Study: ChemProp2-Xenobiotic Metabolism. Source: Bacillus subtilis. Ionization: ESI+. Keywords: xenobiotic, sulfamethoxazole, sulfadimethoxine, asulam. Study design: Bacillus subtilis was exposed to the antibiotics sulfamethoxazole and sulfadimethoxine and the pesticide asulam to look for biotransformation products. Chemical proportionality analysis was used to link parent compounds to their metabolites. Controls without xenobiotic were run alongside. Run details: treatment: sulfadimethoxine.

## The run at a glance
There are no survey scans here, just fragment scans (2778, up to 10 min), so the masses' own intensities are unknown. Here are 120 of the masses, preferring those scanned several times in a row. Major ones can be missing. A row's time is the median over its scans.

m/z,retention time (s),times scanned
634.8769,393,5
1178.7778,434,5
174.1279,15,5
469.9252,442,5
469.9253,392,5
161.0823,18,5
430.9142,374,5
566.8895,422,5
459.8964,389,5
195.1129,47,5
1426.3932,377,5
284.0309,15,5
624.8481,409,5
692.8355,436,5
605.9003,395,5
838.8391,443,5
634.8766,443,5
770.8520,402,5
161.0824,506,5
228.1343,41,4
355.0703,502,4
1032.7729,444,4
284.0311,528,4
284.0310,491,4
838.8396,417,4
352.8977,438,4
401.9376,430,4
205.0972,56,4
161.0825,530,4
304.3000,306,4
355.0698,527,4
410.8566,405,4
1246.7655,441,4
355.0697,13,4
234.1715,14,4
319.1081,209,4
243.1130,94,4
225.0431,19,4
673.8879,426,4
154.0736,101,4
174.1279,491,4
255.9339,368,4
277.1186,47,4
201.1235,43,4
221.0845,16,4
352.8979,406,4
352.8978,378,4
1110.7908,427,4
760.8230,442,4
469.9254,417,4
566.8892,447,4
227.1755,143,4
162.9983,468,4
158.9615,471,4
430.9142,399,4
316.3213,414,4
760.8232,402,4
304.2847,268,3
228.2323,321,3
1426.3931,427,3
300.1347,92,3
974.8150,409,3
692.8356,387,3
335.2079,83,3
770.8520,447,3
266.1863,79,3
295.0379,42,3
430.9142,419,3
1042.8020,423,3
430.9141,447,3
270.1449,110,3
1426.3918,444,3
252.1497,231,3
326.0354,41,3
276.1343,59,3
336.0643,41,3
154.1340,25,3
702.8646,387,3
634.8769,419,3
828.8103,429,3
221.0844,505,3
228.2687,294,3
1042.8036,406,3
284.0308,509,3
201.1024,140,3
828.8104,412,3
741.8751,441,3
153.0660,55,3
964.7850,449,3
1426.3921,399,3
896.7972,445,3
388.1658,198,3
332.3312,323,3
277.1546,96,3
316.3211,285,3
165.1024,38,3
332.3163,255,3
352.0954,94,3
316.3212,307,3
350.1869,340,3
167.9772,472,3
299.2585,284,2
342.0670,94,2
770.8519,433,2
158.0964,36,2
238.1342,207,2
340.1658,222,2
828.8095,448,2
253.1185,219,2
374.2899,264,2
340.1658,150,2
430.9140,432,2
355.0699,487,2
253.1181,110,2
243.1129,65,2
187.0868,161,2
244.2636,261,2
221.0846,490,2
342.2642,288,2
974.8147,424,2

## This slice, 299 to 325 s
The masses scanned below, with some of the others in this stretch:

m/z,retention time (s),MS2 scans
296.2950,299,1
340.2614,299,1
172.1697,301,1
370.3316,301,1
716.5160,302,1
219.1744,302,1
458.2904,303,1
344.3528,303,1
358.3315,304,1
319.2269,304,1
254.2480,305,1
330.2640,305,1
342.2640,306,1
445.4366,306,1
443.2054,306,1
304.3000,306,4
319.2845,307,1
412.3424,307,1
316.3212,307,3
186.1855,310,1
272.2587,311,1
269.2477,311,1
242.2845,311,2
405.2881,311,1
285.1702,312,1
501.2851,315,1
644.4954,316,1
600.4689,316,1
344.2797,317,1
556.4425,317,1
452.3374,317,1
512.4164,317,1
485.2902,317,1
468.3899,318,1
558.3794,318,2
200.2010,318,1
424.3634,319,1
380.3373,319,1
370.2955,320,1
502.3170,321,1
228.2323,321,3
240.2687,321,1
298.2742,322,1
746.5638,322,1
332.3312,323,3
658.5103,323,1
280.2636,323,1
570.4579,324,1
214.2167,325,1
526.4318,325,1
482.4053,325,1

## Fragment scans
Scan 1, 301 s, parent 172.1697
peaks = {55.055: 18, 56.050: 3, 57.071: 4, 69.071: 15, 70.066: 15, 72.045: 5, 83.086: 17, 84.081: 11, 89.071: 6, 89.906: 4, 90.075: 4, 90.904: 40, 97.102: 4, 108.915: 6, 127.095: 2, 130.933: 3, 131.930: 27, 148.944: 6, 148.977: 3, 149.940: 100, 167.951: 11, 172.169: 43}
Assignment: C10H22NO+; most likely C10H21NO as [M+H]+. No structure assigned. Much of the strong signal is not assigned to this ion.

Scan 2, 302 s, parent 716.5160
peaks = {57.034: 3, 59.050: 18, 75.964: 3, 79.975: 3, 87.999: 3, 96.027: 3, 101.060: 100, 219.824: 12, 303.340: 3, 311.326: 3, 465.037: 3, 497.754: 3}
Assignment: Ion formula probably C35H74NO13+. This scan alone may not settle the call. Estimated probability 0.69.
Fragment ions:
101.060: C5H9O2+
59.050: C3H7O+

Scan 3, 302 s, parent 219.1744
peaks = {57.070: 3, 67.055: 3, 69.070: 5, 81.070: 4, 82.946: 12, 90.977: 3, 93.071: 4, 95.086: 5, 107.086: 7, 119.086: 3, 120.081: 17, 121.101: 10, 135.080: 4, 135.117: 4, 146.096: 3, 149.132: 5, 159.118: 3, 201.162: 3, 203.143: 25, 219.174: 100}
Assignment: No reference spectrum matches. No formula scored well. Fragments with one fitting formula: 135.117 C10H15+, 135.080 C9H11O+, 121.101 C9H13+, 119.086 C9H11+, 107.086 C8H11+, 95.086 C7H11+, 93.071 C7H9+, 81.070 C6H9+, 69.070 C5H9+, 57.070 C4H9+.

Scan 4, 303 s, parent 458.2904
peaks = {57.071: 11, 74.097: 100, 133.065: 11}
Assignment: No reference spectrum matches. Candidate ion formulas, none certain: C27H40NO5+, score 0.79. If C27H40NO5+: assigned product ions: 133.065 C9H9O+, 74.097 C4H12N+, 57.071 C4H9+.

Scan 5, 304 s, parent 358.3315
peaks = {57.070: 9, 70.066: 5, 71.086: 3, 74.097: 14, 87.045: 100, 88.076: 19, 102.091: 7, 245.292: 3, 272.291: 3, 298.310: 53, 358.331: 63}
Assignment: Ion formula probably C21H44NO3+. Estimated probability 0.52.
Fragment ions:
358.331: C21H44NO3+ precursor
298.310: C19H40NO+ loss of C2H4O2
102.091: C5H12NO+
88.076: C4H10NO+
87.045: C4H7O2+
74.097: C4H12N+
70.066: C4H8N+
57.070: C4H9+
Ranked candidates for C21H43NO3 [M+H]+:
CCCCCCCCCCCCCCCN(CCO)CCOC(C)=O (in silico), p=10%
something else, p=90%

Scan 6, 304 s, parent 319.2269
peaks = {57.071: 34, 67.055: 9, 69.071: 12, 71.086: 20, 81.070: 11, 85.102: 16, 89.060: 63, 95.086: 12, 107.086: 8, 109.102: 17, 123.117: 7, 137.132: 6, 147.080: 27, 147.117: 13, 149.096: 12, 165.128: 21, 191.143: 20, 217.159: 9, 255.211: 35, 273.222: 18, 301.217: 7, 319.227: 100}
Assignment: C20H31O3+; most likely C20H30O3 as [M+H]+. No structure assigned. Estimated probability 0.75.
Fragment ions:
319.227: C20H31O3+ precursor
301.217: C20H29O2+ loss of H2O
273.222: C19H29O+ loss of CH2O2
255.211: C19H27+ loss of CH2O2 + H2O
217.159: C15H21O+
191.143: C13H19O+
165.128: C11H17O+
149.096: C10H13O+
147.117: C11H15+
147.080: C10H11O+
137.132: C10H17+
123.117: C9H15+
109.102: C8H13+
107.086: C8H11+
95.086: C7H11+
85.102: C6H13+
81.070: C6H9+
71.086: C5H11+
69.071: C5H9+
67.055: C5H7+
57.071: C4H9+
Ranked candidates for C20H30O3 [M+H]+:
Steviol, C=C1CC23CCC4C(C)(C(=O)O)CCCC4(C)C2CCC1(O)C3, p=23%
Isosteviol, CC12CCC3C(CCC4C(C)(C(=O)O)CCCC34C)(CC1=O)C2, p=16%
C=CC1(C)CCC2C(=C(O)CC3C(C)(C(=O)O)CCCC23C)C1, p=4%
something else, p=57%

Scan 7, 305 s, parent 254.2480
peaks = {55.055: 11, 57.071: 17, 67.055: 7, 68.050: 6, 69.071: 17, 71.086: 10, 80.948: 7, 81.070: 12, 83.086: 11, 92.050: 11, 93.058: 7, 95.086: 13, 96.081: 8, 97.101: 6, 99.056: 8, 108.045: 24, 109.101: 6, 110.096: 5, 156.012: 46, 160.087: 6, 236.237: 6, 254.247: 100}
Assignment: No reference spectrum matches. No formula scored well. Neutral losses: H2O to 236.237. Fragments with one fitting formula: 109.101 C8H13+, 97.101 C7H13+, 96.081 C6H10N+, 95.086 C7H11+, 83.086 C6H11+, 81.070 C6H9+, 69.071 C5H9+, 68.050 C4H6N+.

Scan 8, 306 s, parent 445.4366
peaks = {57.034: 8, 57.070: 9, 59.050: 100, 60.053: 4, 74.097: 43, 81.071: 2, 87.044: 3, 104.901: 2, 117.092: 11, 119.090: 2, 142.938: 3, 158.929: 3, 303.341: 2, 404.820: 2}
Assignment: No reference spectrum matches. No formula scored well. Fragments with one fitting formula: 117.092 C6H13O2+, 57.070 C4H9+, 57.034 C3H5O+.

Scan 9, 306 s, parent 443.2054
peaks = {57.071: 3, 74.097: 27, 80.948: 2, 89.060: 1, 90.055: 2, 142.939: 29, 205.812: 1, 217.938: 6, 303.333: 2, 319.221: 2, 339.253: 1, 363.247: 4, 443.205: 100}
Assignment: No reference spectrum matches. No formula scored well. Fragments with one fitting formula: 90.055 C3H8NO2+, 74.097 C4H12N+.

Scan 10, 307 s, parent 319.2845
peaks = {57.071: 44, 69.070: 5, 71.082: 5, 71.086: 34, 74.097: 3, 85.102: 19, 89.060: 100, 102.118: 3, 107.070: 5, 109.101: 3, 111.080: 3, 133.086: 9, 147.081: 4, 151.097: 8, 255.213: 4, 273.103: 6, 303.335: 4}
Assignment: Likely Triethylene Glycol Monododecyl Ether, CCCCCCCCCCCCOCCOCCOCCO or a close isomer (C18H38O4, [M+H]+). Estimated probability 0.75.
Fragment ions:
151.097: C6H15O4+
107.070: C4H11O3+
85.102: C6H13+
71.086: C5H11+
69.070: C5H9+
57.071: C4H9+

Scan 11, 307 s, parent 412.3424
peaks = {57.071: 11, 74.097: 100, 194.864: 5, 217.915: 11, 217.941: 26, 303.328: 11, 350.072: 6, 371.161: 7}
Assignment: The ion is C24H46NO4+. This scan alone may not settle the call. Estimated probability 0.94.
Fragment ions:
74.097: C4H12N+
57.071: C4H9+

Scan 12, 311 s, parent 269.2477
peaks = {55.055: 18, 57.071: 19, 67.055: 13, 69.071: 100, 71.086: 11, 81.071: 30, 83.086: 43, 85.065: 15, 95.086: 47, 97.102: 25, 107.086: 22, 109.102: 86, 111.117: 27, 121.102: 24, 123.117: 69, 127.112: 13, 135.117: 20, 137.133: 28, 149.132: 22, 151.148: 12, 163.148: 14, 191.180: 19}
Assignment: C17H33O2+; most likely C17H32O2 as [M+H]+. No structure assigned. Estimated probability 0.86.
Fragment ions:
191.180: C14H23+
151.148: C11H19+
137.133: C10H17+
135.117: C10H15+
127.112: C8H15O+
123.117: C9H15+
121.102: C9H13+
111.117: C8H15+
109.102: C8H13+
107.086: C8H11+
97.102: C7H13+
95.086: C7H11+
85.065: C5H9O+
83.086: C6H11+
81.071: C6H9+
71.086: C5H11+
69.071: C5H9+
67.055: C5H7+
57.071: C4H9+
55.055: C4H7+
Ranked candidates for C17H32O2 [M+H]+:
CC(O)CC1C(C)(O)CCC2C(C)(C)CCCC21C, p=16%
something else, p=84%

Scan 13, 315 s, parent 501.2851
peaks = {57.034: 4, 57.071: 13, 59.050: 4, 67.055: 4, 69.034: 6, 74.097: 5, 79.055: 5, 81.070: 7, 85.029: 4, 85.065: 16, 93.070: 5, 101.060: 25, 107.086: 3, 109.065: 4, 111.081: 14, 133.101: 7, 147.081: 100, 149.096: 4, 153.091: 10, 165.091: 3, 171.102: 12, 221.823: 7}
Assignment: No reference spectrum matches. Candidate ion formulas, none certain: C29H41O7+, score 0.73. If C29H41O7+: assigned ions: 171.102 C9H15O3+, 153.091 C9H13O2+, 149.096 C10H13O+, 147.081 C10H11O+, 133.101 C10H13+, 111.081 C7H11O+, 109.065 C7H9O+, 101.060 C5H9O2+, 93.070 C7H9+, 85.065 C5H9O+, 81.070 C6H9+, 79.055 C6H7+, 69.034 C4H5O+, 67.055 C5H7+, 57.071 C4H9+, 57.034 C3H5O+.

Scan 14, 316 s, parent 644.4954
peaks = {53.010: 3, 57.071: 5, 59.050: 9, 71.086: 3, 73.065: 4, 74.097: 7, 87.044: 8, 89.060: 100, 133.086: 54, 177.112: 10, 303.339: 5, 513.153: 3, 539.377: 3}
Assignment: [M+NH4]+ of C32H66O11; a weak lead is CCCCCCCCCCCCOCCOCCOCCOCCOCCOCCOCCOCCOCCOCCO or something close to it. Estimated probability 0.64.
Fragment ions:
177.112: C8H17O4+
133.086: C6H13O3+
89.060: C4H9O2+
87.044: C4H7O2+
59.050: C3H7O+
57.071: C4H9+

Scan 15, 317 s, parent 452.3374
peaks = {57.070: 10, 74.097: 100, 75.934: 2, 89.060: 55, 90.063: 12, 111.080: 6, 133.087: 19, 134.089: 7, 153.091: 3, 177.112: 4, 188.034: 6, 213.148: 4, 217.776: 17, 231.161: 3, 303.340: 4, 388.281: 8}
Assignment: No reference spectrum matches. No formula scored well. Fragments with one fitting formula: 133.087 C6H13O3+, 111.080 C7H11O+, 89.060 C4H9O2+, 74.097 C4H12N+, 57.070 C4H9+.

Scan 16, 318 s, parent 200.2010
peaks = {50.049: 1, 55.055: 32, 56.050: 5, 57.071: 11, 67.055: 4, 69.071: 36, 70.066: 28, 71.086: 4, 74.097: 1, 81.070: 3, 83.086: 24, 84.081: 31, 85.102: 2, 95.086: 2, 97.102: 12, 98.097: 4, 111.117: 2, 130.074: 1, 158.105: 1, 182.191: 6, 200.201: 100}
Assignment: C12H26NO+; most likely C12H25NO as [M+H]+. No structure assigned. Estimated probability 0.87.
Fragment ions:
200.201: C12H26NO+ precursor
182.191: C12H24N+ loss of H2O
111.117: C8H15+ loss of C4H11NO
98.097: C6H12N+
97.102: C7H13+
95.086: C7H11+
85.102: C6H13+
84.081: C5H10N+
83.086: C6H11+
81.070: C6H9+
71.086: C5H11+
70.066: C4H8N+
69.071: C5H9+
67.055: C5H7+
57.071: C4H9+
56.050: C3H6N+
55.055: C4H7+

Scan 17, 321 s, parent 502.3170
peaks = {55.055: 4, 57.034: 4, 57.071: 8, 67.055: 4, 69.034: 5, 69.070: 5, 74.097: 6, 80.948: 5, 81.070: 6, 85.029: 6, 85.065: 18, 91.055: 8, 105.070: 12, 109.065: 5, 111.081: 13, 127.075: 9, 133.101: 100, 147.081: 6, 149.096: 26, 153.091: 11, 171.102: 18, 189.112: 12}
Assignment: Likely CCCc1ccc(C2OC(C(O)CO)C3OC(c4ccc(CCC)cc4)OC(CCC)C3O2)cc1 (C29H40O6, [M+NH4]+). Estimated probability 0.80.
Fragment ions:
189.112: C9H17O4+
171.102: C9H15O3+
153.091: C9H13O2+
149.096: C10H13O+
147.081: C10H11O+
133.101: C10H13+
127.075: C7H11O2+
111.081: C7H11O+
109.065: C7H9O+
105.070: C8H9+
91.055: C7H7+ benzyl/tropylium
85.065: C5H9O+
85.029: C4H5O2+
81.070: C6H9+
69.070: C5H9+
69.034: C4H5O+
67.055: C5H7+
57.071: C4H9+
55.055: C4H7+
Ranked candidates for C29H40O6 [M+NH4]+:
CCCc1ccc(C2OC(C(O)CO)C3OC(c4ccc(CCC)cc4)OC(CCC)C3O2)cc1, p=80%
something else, p=20%

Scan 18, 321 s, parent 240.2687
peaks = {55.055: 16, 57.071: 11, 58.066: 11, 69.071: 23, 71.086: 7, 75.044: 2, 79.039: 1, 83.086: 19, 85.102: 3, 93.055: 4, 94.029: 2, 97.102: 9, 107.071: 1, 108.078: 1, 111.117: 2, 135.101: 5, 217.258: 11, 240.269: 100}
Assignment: C16H34N+; most likely C16H33N as [M+H]+. No structure assigned. Estimated probability 0.89.
Fragment ions:
240.269: C16H34N+ precursor
111.117: C8H15+
97.102: C7H13+
85.102: C6H13+
83.086: C6H11+
71.086: C5H11+
69.071: C5H9+
58.066: C3H8N+
57.071: C4H9+
55.055: C4H7+
Ranked candidates for C16H33N [M+H]+:
2-decyl-6-methylpiperidine, CCCCCCCCCCC1CCCC(C)N1, p=36%
hexadec-7-en-1-amine, CCCCCCCCC=CCCCCCCN, p=9%
something else, p=55%

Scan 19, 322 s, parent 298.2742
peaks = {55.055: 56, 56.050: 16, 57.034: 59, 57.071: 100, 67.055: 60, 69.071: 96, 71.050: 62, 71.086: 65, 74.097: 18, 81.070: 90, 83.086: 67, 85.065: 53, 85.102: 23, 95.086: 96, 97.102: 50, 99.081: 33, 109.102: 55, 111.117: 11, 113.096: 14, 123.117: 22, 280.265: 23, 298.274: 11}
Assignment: C18H36NO2+; most likely C18H35NO2 as [M+H]+. No structure assigned. Estimated probability 0.75.
Fragment ions:
298.274: C18H36NO2+ precursor
280.265: C18H34NO+ loss of H2O
123.117: C9H15+
113.096: C7H13O+
111.117: C8H15+
109.102: C8H13+
99.081: C6H11O+
97.102: C7H13+
95.086: C7H11+
85.102: C6H13+
85.065: C5H9O+
83.086: C6H11+
81.070: C6H9+
74.097: C4H12N+
71.086: C5H11+
71.050: C4H7O+
69.071: C5H9+
67.055: C5H7+
57.071: C4H9+
57.034: C3H5O+
56.050: C3H6N+
55.055: C4H7+

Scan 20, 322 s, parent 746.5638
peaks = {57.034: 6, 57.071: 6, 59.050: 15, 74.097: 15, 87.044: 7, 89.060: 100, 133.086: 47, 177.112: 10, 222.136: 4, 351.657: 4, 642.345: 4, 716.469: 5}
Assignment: C37H80NO13+; most likely C37H76O13 as [M+NH4]+. No structure assigned. Estimated probability 0.86.
Fragment ions:
177.112: C8H17O4+
133.086: C6H13O3+
89.060: C4H9O2+
87.044: C4H7O2+
59.050: C3H7O+
57.071: C4H9+
57.034: C3H5O+
Ranked candidates for C37H76O13 [M+NH4]+:
CCCCCCCCCCCCCOCCOCCOCCOCCOCCOCCOCCOCCOCCOCCOCCOCCO, p=46%
CC(C)CCCCCCCCCCOCCOCCOCCOCCOCCOCCOCCOCCOCCOCCOCCOCCO, p=4%
something else, p=50%

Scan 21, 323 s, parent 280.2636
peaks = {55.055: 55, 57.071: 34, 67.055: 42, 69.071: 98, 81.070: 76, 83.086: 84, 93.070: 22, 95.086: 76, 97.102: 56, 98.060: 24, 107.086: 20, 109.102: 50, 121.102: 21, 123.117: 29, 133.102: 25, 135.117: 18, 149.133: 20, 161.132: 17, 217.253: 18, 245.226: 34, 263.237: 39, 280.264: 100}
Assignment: Comes out with scan 19, and together they fit one molecule, C18H35NO2, as [M+H]+ there and [M+H-H2O]+ here. From this scan alone: A weak lead: FA 18:2 amide, C18H33NO, [M+H]+. Estimated probability 0.66.
Fragment ions:
280.264: C18H34NO+ precursor
263.237: C18H31O+ loss of NH3
245.226: C18H29+ loss of H2O + NH3
149.133: C11H17+
135.117: C10H15+
133.102: C10H13+
123.117: C9H15+
121.102: C9H13+
109.102: C8H13+
107.086: C8H11+
98.060: C5H8NO+
97.102: C7H13+
95.086: C7H11+
93.070: C7H9+
83.086: C6H11+
81.070: C6H9+
69.071: C5H9+
67.055: C5H7+
57.071: C4H9+
55.055: C4H7+

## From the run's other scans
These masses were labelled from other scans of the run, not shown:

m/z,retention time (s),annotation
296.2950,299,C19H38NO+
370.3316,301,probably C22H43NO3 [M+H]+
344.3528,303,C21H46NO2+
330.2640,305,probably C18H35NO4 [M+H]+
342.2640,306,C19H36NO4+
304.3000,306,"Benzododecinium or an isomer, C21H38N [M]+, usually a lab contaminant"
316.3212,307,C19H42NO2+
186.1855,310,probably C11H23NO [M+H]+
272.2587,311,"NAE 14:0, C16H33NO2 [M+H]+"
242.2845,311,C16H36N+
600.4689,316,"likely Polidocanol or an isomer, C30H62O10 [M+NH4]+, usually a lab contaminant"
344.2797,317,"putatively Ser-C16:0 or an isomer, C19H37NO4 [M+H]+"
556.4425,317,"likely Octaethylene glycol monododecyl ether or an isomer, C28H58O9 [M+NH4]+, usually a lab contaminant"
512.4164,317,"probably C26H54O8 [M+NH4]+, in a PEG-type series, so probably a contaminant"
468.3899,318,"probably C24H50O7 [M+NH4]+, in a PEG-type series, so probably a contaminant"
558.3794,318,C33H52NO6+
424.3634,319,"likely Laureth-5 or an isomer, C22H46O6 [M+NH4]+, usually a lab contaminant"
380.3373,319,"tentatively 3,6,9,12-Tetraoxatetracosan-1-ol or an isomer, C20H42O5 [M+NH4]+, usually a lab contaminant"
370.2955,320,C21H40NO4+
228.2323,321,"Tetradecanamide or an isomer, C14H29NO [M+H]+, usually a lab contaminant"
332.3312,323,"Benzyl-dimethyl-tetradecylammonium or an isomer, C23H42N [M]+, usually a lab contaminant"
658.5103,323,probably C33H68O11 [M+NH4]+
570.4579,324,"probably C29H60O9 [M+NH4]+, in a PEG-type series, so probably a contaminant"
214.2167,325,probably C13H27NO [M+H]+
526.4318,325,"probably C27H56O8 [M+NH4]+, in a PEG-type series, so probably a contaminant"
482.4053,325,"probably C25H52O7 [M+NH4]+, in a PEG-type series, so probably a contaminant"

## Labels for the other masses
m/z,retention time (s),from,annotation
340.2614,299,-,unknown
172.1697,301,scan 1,probably C10H21NO [M+H]+ (the spectrum may be mixed)
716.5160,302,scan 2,tentatively C35H74NO13+
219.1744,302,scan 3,unknown
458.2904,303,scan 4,unknown
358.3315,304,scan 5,tentatively C21H44NO3+
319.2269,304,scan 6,probably C20H30O3 [M+H]+
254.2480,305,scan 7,unknown
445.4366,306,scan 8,unknown
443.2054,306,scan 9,unknown
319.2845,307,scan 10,"likely Triethylene Glycol Monododecyl Ether or an isomer, C18H38O4 [M+H]+, usually a lab contaminant"
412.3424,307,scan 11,probably C24H46NO4+
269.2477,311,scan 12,probably C17H32O2 [M+H]+
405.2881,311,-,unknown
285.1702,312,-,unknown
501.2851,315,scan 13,unknown
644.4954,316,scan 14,"tentatively CCCCCCCCCCCCOCCOCCOCCOCCOCCOCCOCCOCCOCCOCCO or an isomer, C32H66O11 [M+NH4]+, usually a lab contaminant"
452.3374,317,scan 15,unknown
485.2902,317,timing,probably [M+H]+ of the molecule that gives 502.3170 (C29H40O6)
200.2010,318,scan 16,probably C12H25NO [M+H]+
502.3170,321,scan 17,"likely CCCc1ccc(C2OC(C(O)CO)C3OC(c4ccc(CCC)cc4)OC(CCC)C3O2)cc1, C29H40O6 [M+NH4]+"
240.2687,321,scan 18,probably C16H33N [M+H]+
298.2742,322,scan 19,probably C18H35NO2 [M+H]+
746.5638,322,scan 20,probably C37H76O13 [M+NH4]+
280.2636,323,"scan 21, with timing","tentatively FA 18:2 amide, C18H33NO [M+H]+, though it may just be [M+H-H2O]+ of the molecule that gives 298.2742 (C18H35NO2)"

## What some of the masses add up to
- At 321 s, 2 masses probably come from one molecule, likely CCCc1ccc(C2OC(C(O)CO)C3OC(c4ccc(CCC)cc4)OC(CCC)C3O2)cc1 (C29H40O6): 502.3170 [M+NH4]+ and 485.2902 [M+H]+.